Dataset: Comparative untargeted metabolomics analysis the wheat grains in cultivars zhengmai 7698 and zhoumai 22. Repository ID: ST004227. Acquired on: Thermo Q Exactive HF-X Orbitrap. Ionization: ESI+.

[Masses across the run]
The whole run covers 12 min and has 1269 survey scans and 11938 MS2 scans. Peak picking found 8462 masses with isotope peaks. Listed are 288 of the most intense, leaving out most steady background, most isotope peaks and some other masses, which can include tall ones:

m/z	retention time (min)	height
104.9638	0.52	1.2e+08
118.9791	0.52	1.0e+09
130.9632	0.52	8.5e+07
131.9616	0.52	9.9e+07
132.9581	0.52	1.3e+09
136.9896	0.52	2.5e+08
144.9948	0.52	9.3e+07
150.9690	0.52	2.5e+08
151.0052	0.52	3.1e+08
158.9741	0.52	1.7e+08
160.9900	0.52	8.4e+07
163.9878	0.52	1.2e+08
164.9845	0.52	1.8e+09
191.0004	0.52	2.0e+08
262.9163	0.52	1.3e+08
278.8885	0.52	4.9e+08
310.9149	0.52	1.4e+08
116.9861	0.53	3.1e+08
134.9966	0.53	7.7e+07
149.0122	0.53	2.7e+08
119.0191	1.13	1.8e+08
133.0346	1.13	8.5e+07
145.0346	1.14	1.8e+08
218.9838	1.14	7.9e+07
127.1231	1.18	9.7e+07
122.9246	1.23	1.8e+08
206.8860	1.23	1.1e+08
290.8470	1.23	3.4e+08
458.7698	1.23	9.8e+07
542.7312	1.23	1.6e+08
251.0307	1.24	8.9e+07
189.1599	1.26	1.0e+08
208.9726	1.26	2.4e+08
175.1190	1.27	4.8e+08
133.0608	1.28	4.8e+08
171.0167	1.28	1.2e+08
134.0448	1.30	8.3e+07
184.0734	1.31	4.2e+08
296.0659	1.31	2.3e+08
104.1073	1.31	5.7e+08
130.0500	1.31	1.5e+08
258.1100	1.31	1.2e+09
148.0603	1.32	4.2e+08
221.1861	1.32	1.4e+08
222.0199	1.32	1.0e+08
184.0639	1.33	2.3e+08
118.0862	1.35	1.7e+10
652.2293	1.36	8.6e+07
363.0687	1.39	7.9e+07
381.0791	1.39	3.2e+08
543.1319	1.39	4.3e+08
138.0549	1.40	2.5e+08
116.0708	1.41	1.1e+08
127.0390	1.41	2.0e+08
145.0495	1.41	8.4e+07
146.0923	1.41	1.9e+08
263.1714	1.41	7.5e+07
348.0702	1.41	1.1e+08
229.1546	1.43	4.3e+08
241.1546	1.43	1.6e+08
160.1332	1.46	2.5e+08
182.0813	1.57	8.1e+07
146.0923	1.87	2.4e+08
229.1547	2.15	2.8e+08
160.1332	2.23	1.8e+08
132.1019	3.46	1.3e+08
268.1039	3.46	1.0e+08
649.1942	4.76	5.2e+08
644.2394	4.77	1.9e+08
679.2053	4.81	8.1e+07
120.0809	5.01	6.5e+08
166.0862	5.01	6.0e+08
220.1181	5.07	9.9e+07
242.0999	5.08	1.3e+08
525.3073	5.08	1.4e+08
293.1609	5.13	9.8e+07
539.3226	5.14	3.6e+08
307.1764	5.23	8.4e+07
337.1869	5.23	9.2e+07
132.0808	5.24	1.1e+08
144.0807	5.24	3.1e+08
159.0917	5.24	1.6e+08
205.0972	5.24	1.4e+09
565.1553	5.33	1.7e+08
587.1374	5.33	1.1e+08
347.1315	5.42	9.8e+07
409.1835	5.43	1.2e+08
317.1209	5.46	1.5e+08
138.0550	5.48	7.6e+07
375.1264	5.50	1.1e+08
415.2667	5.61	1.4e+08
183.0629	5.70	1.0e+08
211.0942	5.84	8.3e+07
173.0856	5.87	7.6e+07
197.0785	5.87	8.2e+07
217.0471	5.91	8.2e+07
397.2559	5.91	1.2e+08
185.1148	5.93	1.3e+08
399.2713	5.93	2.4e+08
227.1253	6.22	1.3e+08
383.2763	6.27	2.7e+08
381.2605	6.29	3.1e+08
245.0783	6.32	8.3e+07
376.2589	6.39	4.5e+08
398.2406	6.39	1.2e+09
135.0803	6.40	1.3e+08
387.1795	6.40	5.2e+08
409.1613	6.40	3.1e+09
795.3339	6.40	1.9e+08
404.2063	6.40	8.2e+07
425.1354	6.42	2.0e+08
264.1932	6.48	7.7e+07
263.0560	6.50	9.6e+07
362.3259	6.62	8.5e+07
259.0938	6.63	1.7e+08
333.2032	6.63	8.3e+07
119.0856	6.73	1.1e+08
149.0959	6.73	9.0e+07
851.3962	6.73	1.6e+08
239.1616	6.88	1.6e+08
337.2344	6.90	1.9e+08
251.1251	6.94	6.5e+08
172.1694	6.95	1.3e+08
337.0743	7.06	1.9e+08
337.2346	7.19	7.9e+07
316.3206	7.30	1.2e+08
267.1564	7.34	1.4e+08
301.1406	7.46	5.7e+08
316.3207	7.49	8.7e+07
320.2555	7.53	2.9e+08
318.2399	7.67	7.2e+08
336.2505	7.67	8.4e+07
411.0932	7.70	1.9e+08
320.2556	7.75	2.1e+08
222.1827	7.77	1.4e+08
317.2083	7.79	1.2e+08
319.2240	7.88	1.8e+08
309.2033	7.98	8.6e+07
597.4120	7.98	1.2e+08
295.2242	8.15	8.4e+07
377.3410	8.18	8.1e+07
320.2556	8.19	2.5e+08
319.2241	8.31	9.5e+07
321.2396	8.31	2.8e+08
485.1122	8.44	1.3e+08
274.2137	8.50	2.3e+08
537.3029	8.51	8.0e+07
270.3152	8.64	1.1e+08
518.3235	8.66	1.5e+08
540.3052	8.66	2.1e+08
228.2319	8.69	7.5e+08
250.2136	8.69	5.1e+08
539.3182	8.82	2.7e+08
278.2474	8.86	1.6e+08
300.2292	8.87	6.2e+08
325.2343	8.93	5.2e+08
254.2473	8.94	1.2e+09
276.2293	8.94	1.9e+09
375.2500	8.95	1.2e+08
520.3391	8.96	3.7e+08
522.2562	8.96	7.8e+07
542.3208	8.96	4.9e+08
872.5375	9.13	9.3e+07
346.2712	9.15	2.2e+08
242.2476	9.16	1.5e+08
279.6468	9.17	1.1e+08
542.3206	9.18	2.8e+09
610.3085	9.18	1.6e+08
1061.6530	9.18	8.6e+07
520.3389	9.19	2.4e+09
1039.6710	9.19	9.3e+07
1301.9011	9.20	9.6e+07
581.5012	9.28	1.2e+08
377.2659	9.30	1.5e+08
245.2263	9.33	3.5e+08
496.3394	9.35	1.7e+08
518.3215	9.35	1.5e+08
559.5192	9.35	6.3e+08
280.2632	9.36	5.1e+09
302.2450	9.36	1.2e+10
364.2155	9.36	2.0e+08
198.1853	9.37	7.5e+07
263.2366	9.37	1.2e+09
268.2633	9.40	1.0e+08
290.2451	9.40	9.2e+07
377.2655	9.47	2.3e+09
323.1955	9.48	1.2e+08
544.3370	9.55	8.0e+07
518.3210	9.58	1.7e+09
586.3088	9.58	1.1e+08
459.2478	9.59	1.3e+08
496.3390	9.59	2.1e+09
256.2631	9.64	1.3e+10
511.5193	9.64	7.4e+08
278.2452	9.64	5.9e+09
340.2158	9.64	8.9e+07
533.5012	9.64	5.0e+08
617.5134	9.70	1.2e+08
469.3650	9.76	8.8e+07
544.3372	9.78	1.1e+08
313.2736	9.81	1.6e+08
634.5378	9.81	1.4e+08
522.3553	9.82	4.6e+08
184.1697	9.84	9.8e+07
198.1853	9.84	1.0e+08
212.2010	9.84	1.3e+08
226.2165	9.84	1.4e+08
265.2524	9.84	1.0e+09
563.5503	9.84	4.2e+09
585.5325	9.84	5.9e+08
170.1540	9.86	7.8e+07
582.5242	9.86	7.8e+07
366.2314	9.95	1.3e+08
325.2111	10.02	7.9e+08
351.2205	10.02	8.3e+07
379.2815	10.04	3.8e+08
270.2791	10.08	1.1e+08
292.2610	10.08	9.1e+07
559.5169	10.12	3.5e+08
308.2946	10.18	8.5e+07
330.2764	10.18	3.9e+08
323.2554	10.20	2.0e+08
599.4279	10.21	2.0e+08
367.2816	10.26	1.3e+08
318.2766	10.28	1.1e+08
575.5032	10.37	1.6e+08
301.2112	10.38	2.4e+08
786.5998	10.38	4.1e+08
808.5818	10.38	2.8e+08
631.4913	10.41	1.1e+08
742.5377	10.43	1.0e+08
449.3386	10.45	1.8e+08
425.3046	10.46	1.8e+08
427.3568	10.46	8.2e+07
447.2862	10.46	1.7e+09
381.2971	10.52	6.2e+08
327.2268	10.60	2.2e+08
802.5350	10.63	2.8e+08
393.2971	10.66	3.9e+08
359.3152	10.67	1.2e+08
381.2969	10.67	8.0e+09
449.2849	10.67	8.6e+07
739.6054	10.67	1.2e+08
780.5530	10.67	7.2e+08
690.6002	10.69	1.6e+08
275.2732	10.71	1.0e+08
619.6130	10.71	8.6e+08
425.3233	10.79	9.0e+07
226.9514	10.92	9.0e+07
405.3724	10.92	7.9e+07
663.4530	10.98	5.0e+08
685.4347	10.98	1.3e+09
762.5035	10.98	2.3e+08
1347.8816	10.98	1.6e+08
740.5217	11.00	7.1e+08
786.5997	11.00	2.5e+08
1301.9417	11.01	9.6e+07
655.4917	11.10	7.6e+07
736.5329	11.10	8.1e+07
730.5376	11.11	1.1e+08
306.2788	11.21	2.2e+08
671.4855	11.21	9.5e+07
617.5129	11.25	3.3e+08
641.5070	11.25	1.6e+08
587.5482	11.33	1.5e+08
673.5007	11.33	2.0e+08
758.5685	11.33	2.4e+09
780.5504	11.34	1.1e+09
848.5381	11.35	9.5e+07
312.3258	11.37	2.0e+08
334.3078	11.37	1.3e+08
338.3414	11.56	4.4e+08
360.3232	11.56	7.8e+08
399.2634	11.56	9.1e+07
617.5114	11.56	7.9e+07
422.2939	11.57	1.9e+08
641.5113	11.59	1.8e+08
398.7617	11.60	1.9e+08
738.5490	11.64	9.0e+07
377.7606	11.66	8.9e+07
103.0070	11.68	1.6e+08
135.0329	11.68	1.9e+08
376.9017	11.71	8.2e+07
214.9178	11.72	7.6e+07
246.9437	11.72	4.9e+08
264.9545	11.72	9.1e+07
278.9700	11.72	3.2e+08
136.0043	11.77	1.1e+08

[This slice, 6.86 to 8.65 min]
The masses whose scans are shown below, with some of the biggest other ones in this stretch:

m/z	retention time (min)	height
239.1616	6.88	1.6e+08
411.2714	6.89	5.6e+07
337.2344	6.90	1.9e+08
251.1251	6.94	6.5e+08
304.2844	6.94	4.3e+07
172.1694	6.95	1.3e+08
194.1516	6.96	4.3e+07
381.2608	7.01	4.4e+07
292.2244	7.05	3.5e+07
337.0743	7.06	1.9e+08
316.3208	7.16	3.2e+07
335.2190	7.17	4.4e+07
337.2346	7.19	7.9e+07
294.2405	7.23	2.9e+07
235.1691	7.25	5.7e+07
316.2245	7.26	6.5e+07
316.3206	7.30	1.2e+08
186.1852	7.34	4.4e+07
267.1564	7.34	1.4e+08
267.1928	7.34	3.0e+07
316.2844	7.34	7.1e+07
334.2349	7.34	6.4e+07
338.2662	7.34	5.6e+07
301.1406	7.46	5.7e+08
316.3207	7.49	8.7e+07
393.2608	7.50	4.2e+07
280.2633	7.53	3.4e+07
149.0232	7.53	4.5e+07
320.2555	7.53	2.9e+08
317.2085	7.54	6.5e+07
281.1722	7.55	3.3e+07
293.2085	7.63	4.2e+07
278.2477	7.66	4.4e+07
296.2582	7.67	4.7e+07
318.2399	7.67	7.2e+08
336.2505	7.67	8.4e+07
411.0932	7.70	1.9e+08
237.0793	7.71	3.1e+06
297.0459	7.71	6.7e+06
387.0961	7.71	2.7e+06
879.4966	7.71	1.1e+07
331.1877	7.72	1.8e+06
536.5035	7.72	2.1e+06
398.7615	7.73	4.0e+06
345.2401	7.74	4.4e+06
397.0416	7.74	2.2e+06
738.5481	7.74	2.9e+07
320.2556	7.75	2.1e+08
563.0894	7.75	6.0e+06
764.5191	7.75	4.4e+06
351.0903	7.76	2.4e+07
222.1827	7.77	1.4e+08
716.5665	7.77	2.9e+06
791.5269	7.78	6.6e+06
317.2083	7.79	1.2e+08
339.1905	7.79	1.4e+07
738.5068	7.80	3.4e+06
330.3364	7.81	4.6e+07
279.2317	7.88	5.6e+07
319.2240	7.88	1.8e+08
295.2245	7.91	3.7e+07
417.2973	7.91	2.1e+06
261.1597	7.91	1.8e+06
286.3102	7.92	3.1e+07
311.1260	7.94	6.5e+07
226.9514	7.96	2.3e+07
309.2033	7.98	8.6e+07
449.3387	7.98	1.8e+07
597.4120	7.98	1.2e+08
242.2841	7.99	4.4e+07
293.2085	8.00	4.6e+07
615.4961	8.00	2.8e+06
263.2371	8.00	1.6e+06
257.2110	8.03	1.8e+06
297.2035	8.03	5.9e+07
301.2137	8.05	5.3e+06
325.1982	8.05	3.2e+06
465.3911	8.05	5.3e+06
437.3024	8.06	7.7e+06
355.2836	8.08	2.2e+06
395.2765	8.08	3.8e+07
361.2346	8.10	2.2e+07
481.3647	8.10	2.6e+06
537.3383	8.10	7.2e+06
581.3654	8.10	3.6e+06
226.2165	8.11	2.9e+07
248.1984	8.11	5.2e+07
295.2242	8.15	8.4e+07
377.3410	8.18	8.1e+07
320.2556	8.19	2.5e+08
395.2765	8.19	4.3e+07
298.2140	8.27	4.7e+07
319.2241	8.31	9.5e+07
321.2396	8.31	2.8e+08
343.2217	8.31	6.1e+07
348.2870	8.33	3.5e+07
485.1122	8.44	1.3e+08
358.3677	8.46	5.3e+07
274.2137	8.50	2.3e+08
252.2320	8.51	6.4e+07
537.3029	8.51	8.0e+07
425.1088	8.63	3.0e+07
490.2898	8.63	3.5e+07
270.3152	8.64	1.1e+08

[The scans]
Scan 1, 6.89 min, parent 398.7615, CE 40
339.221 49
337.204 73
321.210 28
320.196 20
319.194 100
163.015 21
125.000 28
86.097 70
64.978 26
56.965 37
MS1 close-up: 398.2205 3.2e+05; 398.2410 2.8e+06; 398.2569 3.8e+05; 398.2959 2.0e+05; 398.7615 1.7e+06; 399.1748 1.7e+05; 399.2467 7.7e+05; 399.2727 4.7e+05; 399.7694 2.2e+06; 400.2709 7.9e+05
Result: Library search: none. No formula scored well. Fragments with one fitting formula: 86.097 C5H12N+. The spectrum may be mixed.

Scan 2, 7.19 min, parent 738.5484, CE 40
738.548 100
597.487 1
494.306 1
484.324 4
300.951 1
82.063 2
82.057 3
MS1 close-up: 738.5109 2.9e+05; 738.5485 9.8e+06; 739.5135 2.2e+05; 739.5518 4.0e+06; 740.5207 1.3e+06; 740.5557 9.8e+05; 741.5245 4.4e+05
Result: Probably HexCer 34:1;O3, C40H77NO9, as [M+Na]+. A better scan would help confirm this. Estimated probability 0.78.
Assigned peaks:
- 738.548 precursor
- 484.324 C24H47NNaO7+
- 82.063 C3H9NNa+

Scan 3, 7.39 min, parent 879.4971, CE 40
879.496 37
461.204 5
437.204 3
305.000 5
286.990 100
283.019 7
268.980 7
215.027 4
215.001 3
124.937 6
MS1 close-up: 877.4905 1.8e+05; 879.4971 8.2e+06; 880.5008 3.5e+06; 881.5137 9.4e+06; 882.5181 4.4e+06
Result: Tentatively the lipid PI 36:5 (C45H77O13P, [M+Na]+). A better scan would help confirm this. Estimated probability 0.68.
Assigned peaks:
- 879.496 precursor
- 283.019 C6H13NaO9P+

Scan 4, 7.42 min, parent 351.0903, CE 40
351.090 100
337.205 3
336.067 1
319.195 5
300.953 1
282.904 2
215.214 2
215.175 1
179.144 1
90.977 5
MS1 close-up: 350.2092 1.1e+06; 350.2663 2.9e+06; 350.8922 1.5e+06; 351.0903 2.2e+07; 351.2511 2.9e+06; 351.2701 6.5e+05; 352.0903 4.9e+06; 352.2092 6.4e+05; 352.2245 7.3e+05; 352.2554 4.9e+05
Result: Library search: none. No formula scored well.

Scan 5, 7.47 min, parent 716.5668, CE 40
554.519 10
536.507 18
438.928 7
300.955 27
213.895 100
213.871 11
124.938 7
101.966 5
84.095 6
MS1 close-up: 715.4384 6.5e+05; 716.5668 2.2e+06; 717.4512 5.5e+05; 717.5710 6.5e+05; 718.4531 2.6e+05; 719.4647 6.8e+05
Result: This mass peaks at the same time as that of scan 2, and the two masses fit one molecule, C40H77NO9, as [M+Na]+ there and [M+H]+ here. The ion is then C40H78NO9+.

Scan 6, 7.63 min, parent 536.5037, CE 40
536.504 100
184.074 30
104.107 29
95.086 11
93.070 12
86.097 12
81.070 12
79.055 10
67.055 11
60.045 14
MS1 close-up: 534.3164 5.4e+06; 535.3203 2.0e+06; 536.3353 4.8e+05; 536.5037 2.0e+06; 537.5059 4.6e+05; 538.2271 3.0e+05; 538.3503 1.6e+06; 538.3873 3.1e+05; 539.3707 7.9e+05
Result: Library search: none. No formula scored well. Fragments with one fitting formula: 104.107 C5H14NO+, 95.086 C7H11+, 93.070 C7H9+, 86.097 C5H12N+, 81.070 C6H9+, 79.055 C6H7+, 67.055 C5H7+, 60.045 C2H6NO+. Possible markers: 104.107 (choline).

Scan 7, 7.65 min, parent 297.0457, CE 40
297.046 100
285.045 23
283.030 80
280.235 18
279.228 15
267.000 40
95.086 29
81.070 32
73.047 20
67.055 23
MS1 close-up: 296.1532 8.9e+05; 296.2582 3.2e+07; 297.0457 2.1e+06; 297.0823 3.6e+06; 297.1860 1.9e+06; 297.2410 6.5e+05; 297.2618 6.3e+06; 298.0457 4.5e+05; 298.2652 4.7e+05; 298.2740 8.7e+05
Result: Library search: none. Tentative formulas, best first: C10H17O6S2+ 0.59; C13H14ClN2O2S+ 0.14. If right, neutral C10H16O6S2, [M+H]+. If C10H17O6S2+: fragments: 283.030 C9H15O6S2+, 267.000 C8H11O6S2+, 95.086 C7H11+, 81.070 C6H9+, 67.055 C5H7+. The spectrum may be mixed.

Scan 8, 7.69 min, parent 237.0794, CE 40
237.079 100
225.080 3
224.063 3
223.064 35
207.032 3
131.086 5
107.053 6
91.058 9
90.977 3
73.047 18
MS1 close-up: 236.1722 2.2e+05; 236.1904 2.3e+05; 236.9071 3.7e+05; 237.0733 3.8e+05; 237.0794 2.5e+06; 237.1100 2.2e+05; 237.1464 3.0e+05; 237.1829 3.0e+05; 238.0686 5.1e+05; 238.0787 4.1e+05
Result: Reads as siloxane background ion. Estimated probability 0.95.

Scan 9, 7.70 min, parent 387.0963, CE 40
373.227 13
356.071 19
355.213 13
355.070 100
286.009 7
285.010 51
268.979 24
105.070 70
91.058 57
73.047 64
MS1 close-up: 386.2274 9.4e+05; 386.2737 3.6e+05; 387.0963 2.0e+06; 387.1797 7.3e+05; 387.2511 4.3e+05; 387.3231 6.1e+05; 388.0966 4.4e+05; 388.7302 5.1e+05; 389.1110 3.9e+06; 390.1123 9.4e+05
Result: Reads as siloxane background ion. Estimated probability 0.95.

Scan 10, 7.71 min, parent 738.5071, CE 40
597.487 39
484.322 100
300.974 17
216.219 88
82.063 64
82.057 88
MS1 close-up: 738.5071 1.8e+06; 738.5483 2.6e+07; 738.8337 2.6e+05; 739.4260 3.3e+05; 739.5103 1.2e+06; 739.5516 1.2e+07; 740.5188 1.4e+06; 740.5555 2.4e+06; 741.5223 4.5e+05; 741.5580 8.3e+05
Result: C41H73NO8P+; most likely C41H72NO8P as [M+H]+. No structure assigned. The spectrum may be mixed.

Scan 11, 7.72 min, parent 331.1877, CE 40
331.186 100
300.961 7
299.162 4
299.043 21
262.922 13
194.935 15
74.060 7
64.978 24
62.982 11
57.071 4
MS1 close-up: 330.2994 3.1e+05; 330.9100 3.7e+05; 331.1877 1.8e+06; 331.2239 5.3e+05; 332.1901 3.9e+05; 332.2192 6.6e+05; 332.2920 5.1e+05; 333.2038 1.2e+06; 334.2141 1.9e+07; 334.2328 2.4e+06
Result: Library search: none. No formula scored well. Losses from the precursor: CH4O to 299.162. Fragments with one fitting formula: 74.060 C3H8NO+, 57.071 C4H9+.

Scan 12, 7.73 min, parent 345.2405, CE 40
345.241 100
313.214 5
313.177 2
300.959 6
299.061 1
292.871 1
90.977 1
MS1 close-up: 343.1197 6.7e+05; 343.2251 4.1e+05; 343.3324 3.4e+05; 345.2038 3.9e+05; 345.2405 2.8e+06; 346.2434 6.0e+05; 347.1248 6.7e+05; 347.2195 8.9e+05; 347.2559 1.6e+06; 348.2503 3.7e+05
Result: Best ion formula, uncertain: C20H34NaO3+. This ion alone may not settle the call.

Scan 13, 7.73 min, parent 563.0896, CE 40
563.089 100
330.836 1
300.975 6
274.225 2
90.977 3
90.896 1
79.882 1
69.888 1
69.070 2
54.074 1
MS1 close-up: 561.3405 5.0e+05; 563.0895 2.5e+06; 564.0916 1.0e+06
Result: Reads as inorganic or metal-containing ion. Estimated probability 0.65.

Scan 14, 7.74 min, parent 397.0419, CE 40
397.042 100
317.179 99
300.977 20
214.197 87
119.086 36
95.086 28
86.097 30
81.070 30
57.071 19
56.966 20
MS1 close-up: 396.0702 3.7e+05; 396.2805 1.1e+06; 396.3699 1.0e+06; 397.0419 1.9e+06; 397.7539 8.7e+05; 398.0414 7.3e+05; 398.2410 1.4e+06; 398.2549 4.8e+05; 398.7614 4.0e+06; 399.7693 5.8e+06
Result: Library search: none. No formula scored well. Fragments with one fitting formula: 119.086 C9H11+, 95.086 C7H11+, 86.097 C5H12N+, 81.070 C6H9+, 57.071 C4H9+. Possible markers: 86.097 (leucine or isoleucine immonium).

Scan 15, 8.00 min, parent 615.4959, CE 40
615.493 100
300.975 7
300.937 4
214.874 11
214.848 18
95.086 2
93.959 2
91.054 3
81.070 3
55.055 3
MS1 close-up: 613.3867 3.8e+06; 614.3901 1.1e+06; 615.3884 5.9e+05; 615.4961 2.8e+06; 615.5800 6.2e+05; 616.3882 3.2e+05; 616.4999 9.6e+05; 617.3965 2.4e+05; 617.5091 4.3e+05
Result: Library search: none. No formula scored well. Fragments with one fitting formula: 95.086 C7H11+, 91.054 C7H7+, 81.070 C6H9+, 55.055 C4H7+. Possible markers: 91.054 (benzyl or tropylium).

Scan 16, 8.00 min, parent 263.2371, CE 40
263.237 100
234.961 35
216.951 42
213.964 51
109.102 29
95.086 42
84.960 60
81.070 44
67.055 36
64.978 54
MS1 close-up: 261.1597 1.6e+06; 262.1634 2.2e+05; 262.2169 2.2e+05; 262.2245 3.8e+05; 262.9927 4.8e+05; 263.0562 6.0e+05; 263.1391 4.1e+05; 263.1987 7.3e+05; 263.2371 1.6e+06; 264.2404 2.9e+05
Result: Ion formula C18H31O+; adduct and structure open. The spectrum may be mixed.

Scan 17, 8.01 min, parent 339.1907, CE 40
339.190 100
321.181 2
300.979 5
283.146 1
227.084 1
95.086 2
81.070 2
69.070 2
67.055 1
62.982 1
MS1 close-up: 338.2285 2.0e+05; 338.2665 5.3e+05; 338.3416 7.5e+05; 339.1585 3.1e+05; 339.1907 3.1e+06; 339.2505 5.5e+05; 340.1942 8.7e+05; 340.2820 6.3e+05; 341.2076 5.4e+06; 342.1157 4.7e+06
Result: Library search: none. No formula scored well. Losses from the precursor: H2O to 321.181. Fragments with one fitting formula: 95.086 C7H11+, 81.070 C6H9+, 69.070 C5H9+, 67.055 C5H7+.

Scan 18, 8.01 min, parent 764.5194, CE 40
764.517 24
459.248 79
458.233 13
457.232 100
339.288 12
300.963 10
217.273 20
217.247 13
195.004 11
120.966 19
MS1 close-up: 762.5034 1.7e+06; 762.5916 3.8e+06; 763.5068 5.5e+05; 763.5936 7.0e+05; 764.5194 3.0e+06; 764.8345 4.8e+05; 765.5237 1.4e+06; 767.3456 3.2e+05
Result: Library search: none. No formula scored well.

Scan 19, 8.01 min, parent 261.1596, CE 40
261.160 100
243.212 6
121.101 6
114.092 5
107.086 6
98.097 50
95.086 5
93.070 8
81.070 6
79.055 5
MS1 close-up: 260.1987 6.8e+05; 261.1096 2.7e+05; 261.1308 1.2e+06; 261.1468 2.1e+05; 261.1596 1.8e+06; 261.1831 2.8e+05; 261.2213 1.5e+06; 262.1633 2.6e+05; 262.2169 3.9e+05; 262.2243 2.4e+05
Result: C15H21N2O2+; most likely C15H20N2O2 as [M+H]+. No structure assigned. Estimated probability 0.77. The spectrum may be mixed.
Assigned peaks:
- 261.160 precursor
- 121.101 C9H13+
- 114.092 C6H12NO+
- 107.086 C8H11+
- 98.097 C6H12N+
- 95.086 C7H11+
- 93.070 C7H9+
- 81.070 C6H9+
- 79.055 C6H7+

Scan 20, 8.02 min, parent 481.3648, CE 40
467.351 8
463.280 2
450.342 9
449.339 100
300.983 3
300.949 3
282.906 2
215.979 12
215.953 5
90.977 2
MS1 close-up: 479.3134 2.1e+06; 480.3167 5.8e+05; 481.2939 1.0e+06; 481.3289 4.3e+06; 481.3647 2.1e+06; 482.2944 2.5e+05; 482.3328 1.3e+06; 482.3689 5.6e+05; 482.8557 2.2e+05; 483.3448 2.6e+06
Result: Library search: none. No formula scored well. Losses from the precursor: CH4O to 449.339. The spectrum may be mixed.

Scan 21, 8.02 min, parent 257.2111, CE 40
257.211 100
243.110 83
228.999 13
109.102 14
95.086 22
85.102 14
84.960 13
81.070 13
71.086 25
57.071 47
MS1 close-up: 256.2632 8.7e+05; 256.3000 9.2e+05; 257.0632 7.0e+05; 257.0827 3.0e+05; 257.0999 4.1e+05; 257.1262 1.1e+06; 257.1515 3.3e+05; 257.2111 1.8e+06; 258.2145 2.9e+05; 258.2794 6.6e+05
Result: Ion formula C15H29O3+; adduct and structure open. Estimated probability 1.00. The spectrum may be mixed.
Assigned peaks:
- 257.211 precursor
- 109.102 C8H13+
- 95.086 C7H11+
- 85.102 C6H13+
- 81.070 C6H9+
- 71.086 C5H11+
- 57.071 C4H9+

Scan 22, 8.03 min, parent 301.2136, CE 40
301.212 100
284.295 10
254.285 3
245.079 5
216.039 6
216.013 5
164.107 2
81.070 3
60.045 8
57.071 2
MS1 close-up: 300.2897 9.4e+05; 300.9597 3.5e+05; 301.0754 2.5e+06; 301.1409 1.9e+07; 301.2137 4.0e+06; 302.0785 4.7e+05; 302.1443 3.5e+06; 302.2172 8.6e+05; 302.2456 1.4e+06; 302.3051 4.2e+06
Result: Best ion formula, uncertain: C18H30NaO2+. This ion alone may not settle the call. The spectrum may be mixed.

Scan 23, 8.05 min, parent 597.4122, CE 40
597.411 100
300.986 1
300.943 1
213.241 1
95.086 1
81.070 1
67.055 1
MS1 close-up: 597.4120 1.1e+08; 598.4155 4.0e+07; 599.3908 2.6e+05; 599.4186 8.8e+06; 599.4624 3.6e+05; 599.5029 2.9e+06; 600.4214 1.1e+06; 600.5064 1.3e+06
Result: Ion formula C35H58NaO6+; adduct and structure open. A better scan would help confirm this.

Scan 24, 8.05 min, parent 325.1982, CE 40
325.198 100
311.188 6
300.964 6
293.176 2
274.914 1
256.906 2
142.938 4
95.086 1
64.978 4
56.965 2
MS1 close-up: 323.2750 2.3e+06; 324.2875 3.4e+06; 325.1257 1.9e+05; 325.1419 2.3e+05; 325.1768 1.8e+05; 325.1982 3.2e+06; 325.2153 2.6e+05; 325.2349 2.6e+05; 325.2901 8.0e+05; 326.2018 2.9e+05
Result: Ion formula C16H30NaO5+; adduct and structure open. This ion alone may not settle the call.

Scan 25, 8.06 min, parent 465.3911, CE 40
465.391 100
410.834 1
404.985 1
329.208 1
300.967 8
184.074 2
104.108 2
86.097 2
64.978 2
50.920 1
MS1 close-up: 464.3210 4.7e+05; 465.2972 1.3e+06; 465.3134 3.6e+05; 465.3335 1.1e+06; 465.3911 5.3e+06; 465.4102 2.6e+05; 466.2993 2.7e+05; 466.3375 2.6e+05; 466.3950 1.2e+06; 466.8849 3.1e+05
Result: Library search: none. No formula scored well. Fragments with one fitting formula: 104.108 C5H14NO+, 86.097 C5H12N+. Possible markers: 104.108 (choline).

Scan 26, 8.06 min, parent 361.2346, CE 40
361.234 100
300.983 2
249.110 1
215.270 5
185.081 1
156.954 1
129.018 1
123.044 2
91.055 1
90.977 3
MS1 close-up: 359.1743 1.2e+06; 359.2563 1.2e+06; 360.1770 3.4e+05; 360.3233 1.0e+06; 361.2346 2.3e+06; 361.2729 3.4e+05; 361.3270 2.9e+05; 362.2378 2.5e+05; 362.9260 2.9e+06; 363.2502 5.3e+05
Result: Best ion formula, uncertain: C20H34NaO4+. A better scan would help confirm this.

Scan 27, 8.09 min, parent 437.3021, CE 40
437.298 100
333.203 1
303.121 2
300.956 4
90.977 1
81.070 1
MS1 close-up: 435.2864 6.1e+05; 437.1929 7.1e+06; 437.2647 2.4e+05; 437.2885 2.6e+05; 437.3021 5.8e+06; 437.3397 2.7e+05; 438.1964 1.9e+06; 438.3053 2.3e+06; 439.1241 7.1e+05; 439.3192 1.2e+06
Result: Ion formula C27H42NaO3+; adduct and structure open. This ion alone may not settle the call. The spectrum may be mixed.

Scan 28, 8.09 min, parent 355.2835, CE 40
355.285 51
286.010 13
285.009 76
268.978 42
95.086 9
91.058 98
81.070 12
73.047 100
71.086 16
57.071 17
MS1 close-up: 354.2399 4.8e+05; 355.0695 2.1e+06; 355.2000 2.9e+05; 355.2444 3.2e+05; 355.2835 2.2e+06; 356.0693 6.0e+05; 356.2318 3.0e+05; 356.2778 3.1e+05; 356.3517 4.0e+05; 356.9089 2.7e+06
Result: Reads as siloxane background ion. Estimated probability 0.95. The spectrum may be mixed.

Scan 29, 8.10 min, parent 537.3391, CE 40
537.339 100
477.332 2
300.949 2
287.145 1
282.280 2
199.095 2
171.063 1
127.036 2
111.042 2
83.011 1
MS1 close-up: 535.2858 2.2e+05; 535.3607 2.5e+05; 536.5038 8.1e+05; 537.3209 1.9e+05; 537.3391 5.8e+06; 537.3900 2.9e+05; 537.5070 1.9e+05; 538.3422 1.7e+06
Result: C28H50NaO8+; most likely C28H50O8 as [M+Na]+. No structure assigned. Estimated probability 0.77.
Structure candidates for C28H50O8 [M+Na]+, most likely first:
- CC(C)(C)CC(C)(C)c1ccc(OCCOCCOCCOCCOCCOCCOCCO)cc1 (0.49)
- CCCCCC(C)(C)c1ccc(OCCOCCOCCOCCOCCOCCOCCO)cc1 (0.05)
- none of these (0.46)
Assigned peaks:
- 537.339 precursor
- 199.095 C8H16NaO4+
- 171.063 C6H12NaO4+
- 127.036 C4H8NaO3+
- 111.042 C4H8NaO2+
- 83.011 C2H4NaO2+

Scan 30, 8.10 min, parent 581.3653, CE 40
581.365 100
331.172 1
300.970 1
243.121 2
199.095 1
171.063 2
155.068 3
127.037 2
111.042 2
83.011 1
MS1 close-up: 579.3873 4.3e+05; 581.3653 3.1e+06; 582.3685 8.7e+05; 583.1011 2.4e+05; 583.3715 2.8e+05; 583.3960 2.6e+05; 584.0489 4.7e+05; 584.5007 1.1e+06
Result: [M+Na]+ of C30H54O9; best candidate, uncertain: Anapoe-X-114, CC(C)(C)CC(C)(C)c1ccc(OCCOCCOCCOCCOCCOCCOCCOCCO)cc1. Estimated probability 0.60.
Structure candidates for C30H54O9 [M+Na]+, most likely first:
- Anapoe-X-114, CC(C)(C)CC(C)(C)c1ccc(OCCOCCOCCOCCOCCOCCOCCOCCO)cc1 (0.60)
- CCCCCCCCc1ccc(OCCOCCOCCOCCOCCOCCOCCOCCO)cc1 (0.05)
- none of these (0.35)
Assigned peaks:
- 581.365 precursor
- 331.172 C14H28NaO7+
- 243.121 C10H20NaO5+
- 199.095 C8H16NaO4+
- 171.063 C6H12NaO4+
- 155.068 C6H12NaO3+
- 127.037 C4H8NaO3+
- 111.042 C4H8NaO2+
- 83.011 C2H4NaO2+

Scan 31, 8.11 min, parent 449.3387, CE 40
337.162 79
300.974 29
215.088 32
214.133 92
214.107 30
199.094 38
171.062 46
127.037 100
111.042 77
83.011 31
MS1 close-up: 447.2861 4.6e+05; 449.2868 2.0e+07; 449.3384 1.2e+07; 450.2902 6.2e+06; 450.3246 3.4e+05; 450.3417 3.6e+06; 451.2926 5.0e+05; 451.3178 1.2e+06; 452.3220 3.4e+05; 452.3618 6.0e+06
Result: Ion formula C29H46NaO2+; adduct and structure open. This ion alone may not settle the call. The spectrum may be mixed.

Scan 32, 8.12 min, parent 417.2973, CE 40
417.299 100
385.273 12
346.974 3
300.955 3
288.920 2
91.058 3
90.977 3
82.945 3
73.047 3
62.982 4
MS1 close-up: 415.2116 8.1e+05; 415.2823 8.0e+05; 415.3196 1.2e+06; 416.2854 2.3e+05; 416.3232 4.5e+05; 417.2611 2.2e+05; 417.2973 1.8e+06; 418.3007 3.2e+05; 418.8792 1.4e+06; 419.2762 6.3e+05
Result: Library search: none. No formula scored well. Losses from the precursor: CH4O to 385.273.

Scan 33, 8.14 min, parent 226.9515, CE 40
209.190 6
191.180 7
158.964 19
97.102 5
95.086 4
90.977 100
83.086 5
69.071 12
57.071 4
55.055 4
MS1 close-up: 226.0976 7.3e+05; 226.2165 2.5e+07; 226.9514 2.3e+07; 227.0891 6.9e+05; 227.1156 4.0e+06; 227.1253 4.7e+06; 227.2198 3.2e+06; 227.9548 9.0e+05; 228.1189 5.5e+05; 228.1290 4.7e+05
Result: Reads as salt cluster ion. Estimated probability 0.97. The spectrum may be mixed.

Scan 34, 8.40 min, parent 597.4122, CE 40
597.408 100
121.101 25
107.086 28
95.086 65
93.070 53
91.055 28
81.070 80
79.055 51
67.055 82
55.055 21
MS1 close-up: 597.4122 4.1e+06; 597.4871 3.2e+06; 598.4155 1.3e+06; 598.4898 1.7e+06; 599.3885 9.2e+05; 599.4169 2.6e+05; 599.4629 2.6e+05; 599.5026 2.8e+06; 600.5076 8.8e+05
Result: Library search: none. Tentative formulas, best first: C30H62O9P+ 0.49; C37H57O6+ 0.17; C32H57N2O8+ 0.14. Fragments with one fitting formula: 121.101 C9H13+, 107.086 C8H11+, 95.086 C7H11+, 93.070 C7H9+, 91.055 C7H7+, 81.070 C6H9+, 79.055 C6H7+, 67.055 C5H7+, 55.055 C4H7+. Possible markers: 91.055 (benzyl or tropylium).

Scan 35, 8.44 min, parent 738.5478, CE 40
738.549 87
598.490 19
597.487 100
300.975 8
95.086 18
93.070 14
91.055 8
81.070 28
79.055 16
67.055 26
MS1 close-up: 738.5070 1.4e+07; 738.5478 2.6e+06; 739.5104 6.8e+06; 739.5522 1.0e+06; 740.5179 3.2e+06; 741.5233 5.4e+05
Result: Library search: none. No formula scored well. Fragments with one fitting formula: 95.086 C7H11+, 93.070 C7H9+, 91.055 C7H7+, 81.070 C6H9+, 79.055 C6H7+, 67.055 C5H7+. The spectrum may be mixed.

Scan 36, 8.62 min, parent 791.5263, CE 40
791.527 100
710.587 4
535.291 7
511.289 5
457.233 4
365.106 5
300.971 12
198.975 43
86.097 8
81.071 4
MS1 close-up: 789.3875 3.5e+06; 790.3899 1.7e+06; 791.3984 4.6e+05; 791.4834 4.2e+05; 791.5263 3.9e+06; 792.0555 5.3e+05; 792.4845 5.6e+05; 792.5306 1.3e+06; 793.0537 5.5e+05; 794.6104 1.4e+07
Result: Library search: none. No formula scored well. Fragments with one fitting formula: 86.097 C5H12N+, 81.071 C6H9+. Possible markers: 86.097 (leucine or isoleucine immonium).

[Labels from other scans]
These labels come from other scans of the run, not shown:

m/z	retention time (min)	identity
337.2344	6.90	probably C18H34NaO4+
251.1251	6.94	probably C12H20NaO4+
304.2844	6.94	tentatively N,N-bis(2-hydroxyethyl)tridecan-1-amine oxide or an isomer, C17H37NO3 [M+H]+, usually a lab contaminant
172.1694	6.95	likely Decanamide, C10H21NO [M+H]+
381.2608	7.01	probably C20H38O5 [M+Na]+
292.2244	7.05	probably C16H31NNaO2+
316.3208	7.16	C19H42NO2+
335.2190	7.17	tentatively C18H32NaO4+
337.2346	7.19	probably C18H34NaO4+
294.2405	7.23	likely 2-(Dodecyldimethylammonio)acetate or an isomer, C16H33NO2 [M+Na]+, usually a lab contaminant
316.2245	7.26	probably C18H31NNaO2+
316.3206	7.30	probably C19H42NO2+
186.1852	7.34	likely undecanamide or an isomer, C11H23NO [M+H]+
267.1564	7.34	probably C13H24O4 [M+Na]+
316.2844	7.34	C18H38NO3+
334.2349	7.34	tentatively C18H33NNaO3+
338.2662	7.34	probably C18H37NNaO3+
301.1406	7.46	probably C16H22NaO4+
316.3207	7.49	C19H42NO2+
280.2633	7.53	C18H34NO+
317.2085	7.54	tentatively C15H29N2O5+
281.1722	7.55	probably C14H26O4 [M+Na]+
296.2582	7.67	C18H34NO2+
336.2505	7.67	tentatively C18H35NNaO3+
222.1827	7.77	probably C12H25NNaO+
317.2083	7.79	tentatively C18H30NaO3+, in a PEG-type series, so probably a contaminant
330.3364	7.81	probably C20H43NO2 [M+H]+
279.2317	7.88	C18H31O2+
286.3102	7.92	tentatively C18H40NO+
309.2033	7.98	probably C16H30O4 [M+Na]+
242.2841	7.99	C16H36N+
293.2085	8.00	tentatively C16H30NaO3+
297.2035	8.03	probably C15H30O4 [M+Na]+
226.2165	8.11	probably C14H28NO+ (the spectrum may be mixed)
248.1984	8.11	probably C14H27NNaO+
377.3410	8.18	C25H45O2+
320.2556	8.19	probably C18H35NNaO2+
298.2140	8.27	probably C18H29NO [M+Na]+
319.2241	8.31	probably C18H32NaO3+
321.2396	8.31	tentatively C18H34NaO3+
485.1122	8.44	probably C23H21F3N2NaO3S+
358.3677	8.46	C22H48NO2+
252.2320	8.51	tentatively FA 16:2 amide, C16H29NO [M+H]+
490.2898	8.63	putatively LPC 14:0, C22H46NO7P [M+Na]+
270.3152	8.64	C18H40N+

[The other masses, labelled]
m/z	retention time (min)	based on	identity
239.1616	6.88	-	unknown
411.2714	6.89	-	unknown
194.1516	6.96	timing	probably [M+Na]+ of the molecule that gives 172.1694 (likely Decanamide)
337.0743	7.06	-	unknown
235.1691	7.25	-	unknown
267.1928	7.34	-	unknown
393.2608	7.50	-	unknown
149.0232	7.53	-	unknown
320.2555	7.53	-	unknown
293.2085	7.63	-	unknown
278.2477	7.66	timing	probably [M+H-H2O]+ of the molecule that gives 296.2582 (C18H33NO2)
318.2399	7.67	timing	probably [M+Na]+ of the molecule that gives 296.2582 (C18H33NO2)
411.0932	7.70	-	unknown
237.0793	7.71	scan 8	probably a siloxane background ion
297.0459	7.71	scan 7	unknown
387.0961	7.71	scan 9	probably a siloxane background ion
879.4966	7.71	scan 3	tentatively PI 36:5, C45H77O13P [M+Na]+
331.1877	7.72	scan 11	unknown
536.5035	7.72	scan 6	unknown
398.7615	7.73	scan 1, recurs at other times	unknown (perhaps background, or a peak's tail)
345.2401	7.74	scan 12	tentatively C20H34NaO3+
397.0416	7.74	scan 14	unknown
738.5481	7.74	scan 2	likely HexCer 34:1;O3, C40H77NO9 [M+Na]+
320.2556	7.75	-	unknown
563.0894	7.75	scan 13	probably an inorganic or metal-containing ion
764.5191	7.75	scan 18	unknown
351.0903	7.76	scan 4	unknown
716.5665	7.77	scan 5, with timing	probably [M+H]+ of the molecule that gives 738.5481 (likely HexCer 34:1;O3)
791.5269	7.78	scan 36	unknown
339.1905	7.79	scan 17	unknown
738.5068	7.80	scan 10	probably C41H72NO8P [M+H]+ (the spectrum may be mixed)
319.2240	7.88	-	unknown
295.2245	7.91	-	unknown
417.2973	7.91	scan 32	unknown
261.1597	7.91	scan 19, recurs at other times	probably C15H20N2O2 [M+H]+ (the spectrum may be mixed) (perhaps background, or a peak's tail)
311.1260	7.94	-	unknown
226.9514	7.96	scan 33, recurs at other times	probably a salt cluster ion (perhaps background, or a peak's tail)
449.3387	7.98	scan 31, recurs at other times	probably C29H46NaO2+ (the spectrum may be mixed) (perhaps background, or a peak's tail)
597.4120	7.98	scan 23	probably C35H58NaO6+
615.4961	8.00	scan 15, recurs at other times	unknown (perhaps background, or a peak's tail)
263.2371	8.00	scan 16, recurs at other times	probably C18H31O+ (the spectrum may be mixed) (perhaps background, or a peak's tail)
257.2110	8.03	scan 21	C15H29O3+ (the spectrum may be mixed)
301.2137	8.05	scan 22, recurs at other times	tentatively C18H30NaO2+ (the spectrum may be mixed) (perhaps background, or a peak's tail)
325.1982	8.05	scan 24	probably C16H30NaO5+
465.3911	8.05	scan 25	unknown
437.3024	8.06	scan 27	probably C27H42NaO3+ (the spectrum may be mixed)
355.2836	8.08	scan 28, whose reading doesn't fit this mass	unknown
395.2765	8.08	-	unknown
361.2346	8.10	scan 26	tentatively C20H34NaO4+, in a PEG-type series, so probably a contaminant
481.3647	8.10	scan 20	unknown
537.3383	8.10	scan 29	probably C28H50O8 [M+Na]+
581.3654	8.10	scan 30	tentatively Anapoe-X-114, C30H54O9 [M+Na]+, usually a lab contaminant
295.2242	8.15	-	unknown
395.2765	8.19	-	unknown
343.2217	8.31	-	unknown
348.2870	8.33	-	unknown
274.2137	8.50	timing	probably [M+Na]+ of the molecule that gives 252.2320 (tentatively FA 16:2 amide)
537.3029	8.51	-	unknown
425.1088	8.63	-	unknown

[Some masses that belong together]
- At 6.95 min, 2 masses probably come from one molecule, likely Decanamide (C10H21NO): 172.1694 [M+H]+ and 194.1516 [M+Na]+.
- At 7.67 min, 3 masses probably come from one molecule, C18H33NO2: 296.2582 [M+H]+, 318.2399 [M+Na]+ and 278.2477 [M+H-H2O]+.
- At 7.74 min, 2 masses probably come from one molecule, likely HexCer 34:1;O3 (C40H77NO9): 738.5481 [M+Na]+ and 716.5665 [M+H]+.
- At 8.51 min, 2 masses probably come from one molecule, tentatively FA 16:2 amide (C16H29NO): 252.2320 [M+H]+ and 274.2137 [M+Na]+.